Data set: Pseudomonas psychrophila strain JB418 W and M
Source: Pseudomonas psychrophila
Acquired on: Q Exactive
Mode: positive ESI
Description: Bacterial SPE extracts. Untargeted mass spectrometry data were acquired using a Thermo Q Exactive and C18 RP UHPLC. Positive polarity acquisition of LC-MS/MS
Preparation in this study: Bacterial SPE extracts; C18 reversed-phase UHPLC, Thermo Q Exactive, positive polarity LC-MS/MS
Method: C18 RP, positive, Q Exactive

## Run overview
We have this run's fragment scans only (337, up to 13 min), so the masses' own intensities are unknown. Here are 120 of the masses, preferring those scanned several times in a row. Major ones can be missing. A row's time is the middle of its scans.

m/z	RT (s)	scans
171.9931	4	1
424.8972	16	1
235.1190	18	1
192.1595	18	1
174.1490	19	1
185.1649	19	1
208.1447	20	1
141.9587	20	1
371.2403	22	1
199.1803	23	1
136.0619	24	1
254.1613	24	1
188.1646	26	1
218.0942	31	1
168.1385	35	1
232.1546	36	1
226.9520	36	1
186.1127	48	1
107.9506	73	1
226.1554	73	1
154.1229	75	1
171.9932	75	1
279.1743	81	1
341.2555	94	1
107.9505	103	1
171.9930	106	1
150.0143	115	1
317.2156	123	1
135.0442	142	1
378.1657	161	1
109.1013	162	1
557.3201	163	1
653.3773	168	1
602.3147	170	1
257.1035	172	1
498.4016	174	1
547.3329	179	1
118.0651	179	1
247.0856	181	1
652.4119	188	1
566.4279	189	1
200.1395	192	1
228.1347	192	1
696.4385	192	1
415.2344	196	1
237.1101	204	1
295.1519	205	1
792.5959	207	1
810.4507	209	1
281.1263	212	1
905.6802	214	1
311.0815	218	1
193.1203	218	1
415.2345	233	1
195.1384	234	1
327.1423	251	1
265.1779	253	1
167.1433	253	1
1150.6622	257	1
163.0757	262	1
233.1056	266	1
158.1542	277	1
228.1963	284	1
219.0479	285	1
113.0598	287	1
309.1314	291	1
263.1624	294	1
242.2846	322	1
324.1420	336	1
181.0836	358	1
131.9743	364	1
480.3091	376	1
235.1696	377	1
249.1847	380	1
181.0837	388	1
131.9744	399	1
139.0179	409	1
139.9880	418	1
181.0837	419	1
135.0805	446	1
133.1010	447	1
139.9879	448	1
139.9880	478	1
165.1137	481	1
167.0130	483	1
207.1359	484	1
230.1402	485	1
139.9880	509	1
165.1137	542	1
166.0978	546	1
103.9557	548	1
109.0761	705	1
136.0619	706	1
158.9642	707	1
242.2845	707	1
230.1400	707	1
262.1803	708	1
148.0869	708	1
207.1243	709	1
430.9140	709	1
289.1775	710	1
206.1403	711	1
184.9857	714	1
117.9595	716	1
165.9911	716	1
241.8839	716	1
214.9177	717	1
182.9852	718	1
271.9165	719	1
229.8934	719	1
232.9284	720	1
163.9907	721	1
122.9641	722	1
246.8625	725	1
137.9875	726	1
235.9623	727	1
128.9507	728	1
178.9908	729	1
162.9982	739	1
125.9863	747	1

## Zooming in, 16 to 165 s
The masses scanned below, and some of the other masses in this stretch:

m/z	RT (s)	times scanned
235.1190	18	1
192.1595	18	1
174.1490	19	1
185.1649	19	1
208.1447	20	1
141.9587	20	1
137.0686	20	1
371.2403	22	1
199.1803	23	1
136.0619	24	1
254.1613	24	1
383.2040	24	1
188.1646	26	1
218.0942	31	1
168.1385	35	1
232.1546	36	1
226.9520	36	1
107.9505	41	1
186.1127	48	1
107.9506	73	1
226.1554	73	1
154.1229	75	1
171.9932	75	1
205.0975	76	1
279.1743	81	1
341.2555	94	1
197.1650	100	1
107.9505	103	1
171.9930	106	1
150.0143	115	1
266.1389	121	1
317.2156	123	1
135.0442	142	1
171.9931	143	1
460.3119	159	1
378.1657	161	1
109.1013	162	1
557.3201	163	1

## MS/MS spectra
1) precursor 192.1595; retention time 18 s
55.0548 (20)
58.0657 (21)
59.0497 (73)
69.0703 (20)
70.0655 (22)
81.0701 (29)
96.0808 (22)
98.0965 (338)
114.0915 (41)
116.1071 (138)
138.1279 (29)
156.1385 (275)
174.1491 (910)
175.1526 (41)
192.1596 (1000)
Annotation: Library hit: Triisopropanolamine; C9H21NO3; [M+H]+; CC(O)CN(CC(C)O)CC(C)O.
Annotated peaks:
192.1596 = C9H22NO3+ (precursor)
174.1491 = C9H20NO2+ (H2O lost)
156.1385 = C9H18NO+ (2 H2O lost)
138.1279 = C9H16N+ (3 H2O lost)
116.1071 = C6H14NO+ (C3H8O2 lost)
114.0915 = C6H12NO+
98.0965 = C6H12N+
96.0808 = C6H10N+
81.0701 = C6H9+
59.0497 = C3H7O+

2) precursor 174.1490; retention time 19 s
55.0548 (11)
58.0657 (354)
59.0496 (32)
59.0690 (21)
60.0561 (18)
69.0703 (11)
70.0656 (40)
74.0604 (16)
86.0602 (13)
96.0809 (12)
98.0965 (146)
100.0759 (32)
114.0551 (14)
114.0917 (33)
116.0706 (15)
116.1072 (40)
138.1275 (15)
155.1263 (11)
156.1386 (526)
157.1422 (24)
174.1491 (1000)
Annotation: Appears at about the same time as scan 1, and the two masses fit one molecule, C9H21NO3, as [M+H]+ there and [M+H-H2O]+ here. So this ion is probably C9H20NO2+.
Annotated peaks:
174.1491 = C9H20NO2+ (precursor)
156.1386 = C9H18NO+ (H2O lost)
116.1072 = C6H14NO+ (C3H6O lost)
114.0917 = C6H12NO+ (C3H8O lost)
100.0759 = C5H10NO+ (C4H10O lost)
98.0965 = C6H12N+ (C3H8O2 lost)
70.0656 = C4H8N+
59.0496 = C3H7O+
58.0657 = C3H8N+

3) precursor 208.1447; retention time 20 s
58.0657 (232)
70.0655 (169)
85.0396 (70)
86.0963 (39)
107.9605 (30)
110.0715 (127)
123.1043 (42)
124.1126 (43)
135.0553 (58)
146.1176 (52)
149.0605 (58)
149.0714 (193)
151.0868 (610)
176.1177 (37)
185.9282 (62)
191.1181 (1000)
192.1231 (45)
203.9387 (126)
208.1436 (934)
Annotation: Ion formula C11H18N3O+; adduct and structure open. (p = 0.99).
Annotated peaks:
208.1436 = C11H18N3O+ (precursor)
191.1181 = C11H15N2O+ (NH3 lost)
151.0868 = C8H11N2O+ (C3H7N lost)
149.0714 = C8H9N2O+ (C3H9N lost)
135.0553 = C7H7N2O+ (C4H11N lost)
124.1126 = C8H14N+ (C3H4N2O lost)
110.0715 = C5H8N3+ (C6H10O lost)
85.0396 = C3H5N2O+
70.0655 = C4H8N+
58.0657 = C3H8N+

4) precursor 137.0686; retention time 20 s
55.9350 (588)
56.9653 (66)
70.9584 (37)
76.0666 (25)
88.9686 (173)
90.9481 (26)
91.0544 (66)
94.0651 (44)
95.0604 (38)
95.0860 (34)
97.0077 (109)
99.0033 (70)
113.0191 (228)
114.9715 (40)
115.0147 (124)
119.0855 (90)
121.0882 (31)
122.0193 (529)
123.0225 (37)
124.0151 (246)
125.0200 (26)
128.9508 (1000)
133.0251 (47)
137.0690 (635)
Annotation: Ion formula C5H10N2NaO+; adduct and structure open. This ion alone may not settle the call. Much of the strong signal is not assigned to this ion.

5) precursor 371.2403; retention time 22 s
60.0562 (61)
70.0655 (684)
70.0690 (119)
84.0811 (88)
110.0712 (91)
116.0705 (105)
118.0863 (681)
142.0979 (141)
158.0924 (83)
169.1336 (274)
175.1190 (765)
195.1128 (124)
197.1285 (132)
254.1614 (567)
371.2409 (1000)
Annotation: Likely formula C16H30N6O4 ([M+H]+, ion C16H31N6O4+). (p = 0.99).
Ranked candidates for C16H30N6O4 [M+H]+:
0.15 prolylvalylarginine, CC(C)C(NC(=O)C1CCCN1)C(=O)NC(CCCN=C(N)N)C(=O)O
0.08 Pro-Arg-Val, CC(C)C(NC(=O)C(CCCN=C(N)N)NC(=O)C1CCCN1)C(=O)O
0.77 something else
Annotated peaks:
371.2409 = C16H31N6O4+ (precursor)
254.1614 = C11H20N5O2+
197.1285 = C10H17N2O2+
195.1128 = C10H15N2O2+
175.1190 = C6H15N4O2+
169.1336 = C9H17N2O+
158.0924 = C6H12N3O2+
142.0979 = C6H12N3O+
118.0863 = C5H12NO2+
116.0705 = C5H10NO2+
110.0712 = C5H8N3+
84.0811 = C5H10N+
70.0655 = C4H8N+

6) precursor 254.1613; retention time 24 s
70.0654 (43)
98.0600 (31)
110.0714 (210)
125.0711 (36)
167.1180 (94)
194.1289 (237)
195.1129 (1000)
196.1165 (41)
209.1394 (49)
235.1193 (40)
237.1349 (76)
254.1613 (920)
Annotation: Ion formula C11H20N5O2+; adduct and structure open. (p = 1.00). Likely class: Carboxylic acids and derivatives.
Annotated peaks:
254.1613 = C11H20N5O2+ (precursor)
237.1349 = C11H17N4O2+ (NH3 lost)
209.1394 = C10H17N4O+ (CH3NO lost)
195.1129 = C10H15N2O2+ (CH5N3 lost)
194.1289 = C10H16N3O+ (CH4N2O lost)
167.1180 = C9H15N2O+ (C2H5N3O lost)
110.0714 = C5H8N3+
70.0654 = C4H8N+

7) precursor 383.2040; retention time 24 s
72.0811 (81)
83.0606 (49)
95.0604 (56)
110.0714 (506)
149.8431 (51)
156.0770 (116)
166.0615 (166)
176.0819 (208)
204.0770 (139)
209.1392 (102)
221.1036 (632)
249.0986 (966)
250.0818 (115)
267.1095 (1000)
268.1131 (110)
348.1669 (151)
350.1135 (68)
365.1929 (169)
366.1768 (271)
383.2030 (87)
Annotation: Likely formula C16H26N6O5 ([M+H]+, ion C16H27N6O5+). (p = 0.99). Likely class: Polypeptides.
Ranked candidates for C16H26N6O5 [M+H]+:
0.22 CC(C)C(NC(=O)C(Cc1cnc[nH]1)NC(=O)C(N)CCC(=O)O)C(N)=O (in silico)
0.78 something else
Annotated peaks:
383.2030 = C16H27N6O5+ (precursor)
366.1768 = C16H24N5O5+ (NH3 lost)
365.1929 = C16H25N6O4+ (H2O lost)
348.1669 = C16H22N5O4+ (H2O + NH3 lost)
267.1095 = C11H15N4O4+
250.0818 = C11H12N3O4+
249.0986 = C11H13N4O3+
221.1036 = C10H13N4O2+
204.0770 = C10H10N3O2+
176.0819 = C9H10N3O+
166.0615 = C7H8N3O2+
156.0770 = C6H10N3O2+
110.0714 = C5H8N3+
95.0604 = C5H7N2+
83.0606 = C4H7N2+
72.0811 = C4H10N+

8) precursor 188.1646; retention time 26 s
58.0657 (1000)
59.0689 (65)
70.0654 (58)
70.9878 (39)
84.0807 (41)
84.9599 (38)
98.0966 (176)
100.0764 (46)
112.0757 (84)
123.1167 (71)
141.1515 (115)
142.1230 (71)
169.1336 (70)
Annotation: Ion formula C10H22NO2+; adduct and structure open. (p = 0.98).
Annotated peaks:
142.1230 = C8H16NO+ (C2H6O lost)
123.1167 = C9H15+
100.0764 = C5H10NO+ (C5H12O lost)
98.0966 = C6H12N+ (C4H10O2 lost)
84.0807 = C5H10N+
70.0654 = C4H8N+
58.0657 = C3H8N+

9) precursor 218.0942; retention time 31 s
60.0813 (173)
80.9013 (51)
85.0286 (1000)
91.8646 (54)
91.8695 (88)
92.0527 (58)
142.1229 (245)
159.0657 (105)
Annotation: Fragments with one fitting formula: 142.1229 C8H16NO+, 85.0286 C4H5O2+, 60.0813 C3H10N+. Ranked ion formulas (unconfirmed): C9H17NO3P+, score 0.54. If right, neutral C9H16NO3P, [M+H]+.

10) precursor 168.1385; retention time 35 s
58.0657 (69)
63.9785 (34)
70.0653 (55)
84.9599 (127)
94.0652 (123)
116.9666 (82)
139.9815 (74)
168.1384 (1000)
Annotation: Ion formula C10H18NO+; adduct and structure open.

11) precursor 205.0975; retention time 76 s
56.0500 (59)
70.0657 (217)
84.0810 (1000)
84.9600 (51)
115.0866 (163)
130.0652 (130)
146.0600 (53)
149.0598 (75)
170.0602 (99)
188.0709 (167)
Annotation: [M+H]+ of C11H12N2O2, probably Tryptophan, NC(Cc1c[nH]c2ccccc12)C(=O)O. (p = 0.74).
Ranked candidates for C11H12N2O2 [M+H]+:
0.74 Tryptophan, NC(Cc1c[nH]c2ccccc12)C(=O)O
0.26 something else
Annotated peaks:
188.0709 = C11H10NO2+ (NH3 lost)
170.0602 = C11H8NO+ (H2O + NH3 lost)
149.0598 = C9H9O2+ (C2H4N2 lost)
146.0600 = C9H8NO+ (C2H5NO lost)
130.0652 = C9H8N+ indolylmethyl (quinolinium)
84.0810 = C5H10N+
70.0657 = C4H8N+
56.0500 = C3H6N+

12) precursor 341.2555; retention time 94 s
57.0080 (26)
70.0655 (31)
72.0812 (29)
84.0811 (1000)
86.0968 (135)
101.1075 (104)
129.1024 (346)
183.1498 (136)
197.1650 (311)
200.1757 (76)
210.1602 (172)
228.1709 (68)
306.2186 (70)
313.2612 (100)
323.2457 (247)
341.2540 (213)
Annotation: Ion formula C17H33N4O3+; adduct and structure open. (p = 0.99). Likely class: Carboxylic acids and derivatives.
Annotated peaks:
341.2540 = C17H33N4O3+ (precursor)
313.2612 = C16H33N4O2+ (CO lost)
306.2186 = C17H28N3O2+ (H2O + NH3 lost)
228.1709 = C11H22N3O2+
210.1602 = C11H20N3O+
200.1757 = C10H22N3O+
197.1650 = C11H21N2O+
183.1498 = C10H19N2O+
129.1024 = C6H13N2O+
101.1075 = C5H13N2+
86.0968 = C5H12N+
84.0811 = C5H10N+

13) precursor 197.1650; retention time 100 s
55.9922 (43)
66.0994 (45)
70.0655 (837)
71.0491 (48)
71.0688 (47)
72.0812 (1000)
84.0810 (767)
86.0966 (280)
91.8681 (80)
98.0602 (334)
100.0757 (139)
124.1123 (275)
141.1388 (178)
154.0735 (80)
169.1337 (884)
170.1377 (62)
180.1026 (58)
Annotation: Ion formula C11H21N2O+; adduct and structure open. (p = 0.98).
Annotated peaks:
169.1337 = C9H17N2O+ (C2H4 lost)
141.1388 = C8H17N2+ (C3H4O lost)
124.1123 = C8H14N+ (C3H7NO lost)
100.0757 = C5H10NO+ (C6H11N lost)
98.0602 = C5H8NO+ (C6H13N lost)
86.0966 = C5H12N+
84.0810 = C5H10N+
72.0812 = C4H10N+
71.0491 = C4H7O+
70.0655 = C4H8N+

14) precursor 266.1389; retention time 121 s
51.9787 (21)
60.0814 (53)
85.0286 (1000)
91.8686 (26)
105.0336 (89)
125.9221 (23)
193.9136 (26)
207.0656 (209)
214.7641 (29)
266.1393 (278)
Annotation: Ion formula C14H20NO4+; adduct and structure open. (p = 1.00).
Annotated peaks:
266.1393 = C14H20NO4+ (precursor)
207.0656 = C11H11O4+ (C3H9N lost)
105.0336 = C7H5O+
85.0286 = C4H5O2+
60.0814 = C3H10N+

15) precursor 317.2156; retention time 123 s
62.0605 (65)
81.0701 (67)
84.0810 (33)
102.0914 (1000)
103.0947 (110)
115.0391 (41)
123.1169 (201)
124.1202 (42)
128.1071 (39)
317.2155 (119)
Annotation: Likely formula C16H29NO5 ([M+H]+, ion C16H30NO5+). The selected precursor is its M+1 isotope peak. (p = 0.76)

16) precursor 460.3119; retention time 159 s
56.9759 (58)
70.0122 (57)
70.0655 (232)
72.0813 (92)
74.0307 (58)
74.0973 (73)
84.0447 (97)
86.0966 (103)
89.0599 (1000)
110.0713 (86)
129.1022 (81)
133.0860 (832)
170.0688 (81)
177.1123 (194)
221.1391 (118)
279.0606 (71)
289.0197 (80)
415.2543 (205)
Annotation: Best ion formula, uncertain: C20H46NO10+. (p = 0.88). Likely class: Organooxygen compounds.
Annotated peaks:
415.2543 = C18H39O10+ (C2H7N lost)
221.1391 = C10H21O5+
177.1123 = C8H17O4+
133.0860 = C6H13O3+
89.0599 = C4H9O2+

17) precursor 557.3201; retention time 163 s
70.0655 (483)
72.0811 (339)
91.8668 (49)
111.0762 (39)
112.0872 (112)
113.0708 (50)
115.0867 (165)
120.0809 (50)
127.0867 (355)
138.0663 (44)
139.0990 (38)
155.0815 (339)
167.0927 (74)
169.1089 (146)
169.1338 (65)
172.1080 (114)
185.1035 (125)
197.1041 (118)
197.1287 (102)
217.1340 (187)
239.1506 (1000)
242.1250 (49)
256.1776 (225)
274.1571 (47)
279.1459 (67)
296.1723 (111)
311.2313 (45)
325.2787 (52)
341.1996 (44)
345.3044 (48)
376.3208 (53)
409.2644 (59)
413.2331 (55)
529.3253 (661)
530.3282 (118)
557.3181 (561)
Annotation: Likely formula C27H40N8O5 ([M+H]+, ion C27H41N8O5+). (p = 0.98). Likely class: Carboxylic acids and derivatives.
Annotated peaks:
557.3181 = C27H41N8O5+ (precursor)
529.3253 = C26H41N8O4+ (CO lost)
311.2313 = C13H27N8O+
296.1723 = C13H22N5O3+
279.1459 = C13H19N4O3+
256.1776 = C11H22N5O2+
242.1250 = C9H16N5O3+
239.1506 = C11H19N4O2+
217.1340 = C13H17N2O+
197.1287 = C10H17N2O2+
197.1041 = C8H13N4O2+
185.1035 = C7H13N4O2+
172.1080 = C7H14N3O2+
169.1338 = C9H17N2O+
169.1089 = C7H13N4O+
167.0927 = C7H11N4O+
155.0815 = C7H11N2O2+
138.0663 = C6H8N3O+
127.0867 = C6H11N2O+
120.0809 = C8H10N+
115.0867 = C5H11N2O+
113.0708 = C5H9N2O+
112.0872 = C5H10N3+
72.0811 = C4H10N+
70.0655 = C4H8N+

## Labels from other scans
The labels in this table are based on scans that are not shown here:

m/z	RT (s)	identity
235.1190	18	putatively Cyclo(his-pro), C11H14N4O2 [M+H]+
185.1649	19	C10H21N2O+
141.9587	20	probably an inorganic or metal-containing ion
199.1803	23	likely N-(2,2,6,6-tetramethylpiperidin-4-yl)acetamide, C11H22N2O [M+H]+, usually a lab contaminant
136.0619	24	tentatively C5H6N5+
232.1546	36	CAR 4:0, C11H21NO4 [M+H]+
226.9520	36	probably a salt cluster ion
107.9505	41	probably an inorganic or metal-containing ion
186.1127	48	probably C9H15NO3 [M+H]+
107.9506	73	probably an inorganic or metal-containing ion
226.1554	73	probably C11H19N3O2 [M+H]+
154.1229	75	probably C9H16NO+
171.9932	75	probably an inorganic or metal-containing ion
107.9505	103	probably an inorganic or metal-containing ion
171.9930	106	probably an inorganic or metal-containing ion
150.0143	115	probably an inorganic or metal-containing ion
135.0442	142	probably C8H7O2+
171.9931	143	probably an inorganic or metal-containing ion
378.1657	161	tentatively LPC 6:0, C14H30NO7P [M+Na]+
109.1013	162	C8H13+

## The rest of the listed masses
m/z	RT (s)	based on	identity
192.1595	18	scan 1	putatively Triisopropanolamine, C9H21NO3 [M+H]+, usually a lab contaminant
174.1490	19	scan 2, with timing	probably [M+H-H2O]+ of the molecule that gives 192.1595 (putatively Triisopropanolamine), usually a lab contaminant
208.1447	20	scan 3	C11H18N3O+
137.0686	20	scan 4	probably C5H10N2NaO+ (the spectrum may be mixed)
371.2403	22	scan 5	probably C16H30N6O4 [M+H]+
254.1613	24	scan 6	C11H20N5O2+
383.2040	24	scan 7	probably C16H26N6O5 [M+H]+
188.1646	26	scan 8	C10H22NO2+
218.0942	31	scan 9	not assigned
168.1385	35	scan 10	probably C10H18NO+
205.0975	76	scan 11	likely Tryptophan, C11H12N2O2 [M+H]+
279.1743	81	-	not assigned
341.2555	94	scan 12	C17H33N4O3+
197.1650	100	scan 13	C11H21N2O+
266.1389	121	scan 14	C14H20NO4+
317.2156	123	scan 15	perhaps an isotope peak of C16H30NO5+
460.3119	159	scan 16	tentatively C20H46NO10+
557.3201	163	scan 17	probably C27H40N8O5 [M+H]+

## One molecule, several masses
- At 18 s, 2 masses probably come from one molecule, putatively Triisopropanolamine (C9H21NO3), usually a lab contaminant: 192.1595 [M+H]+ and 174.1490 [M+H-H2O]+.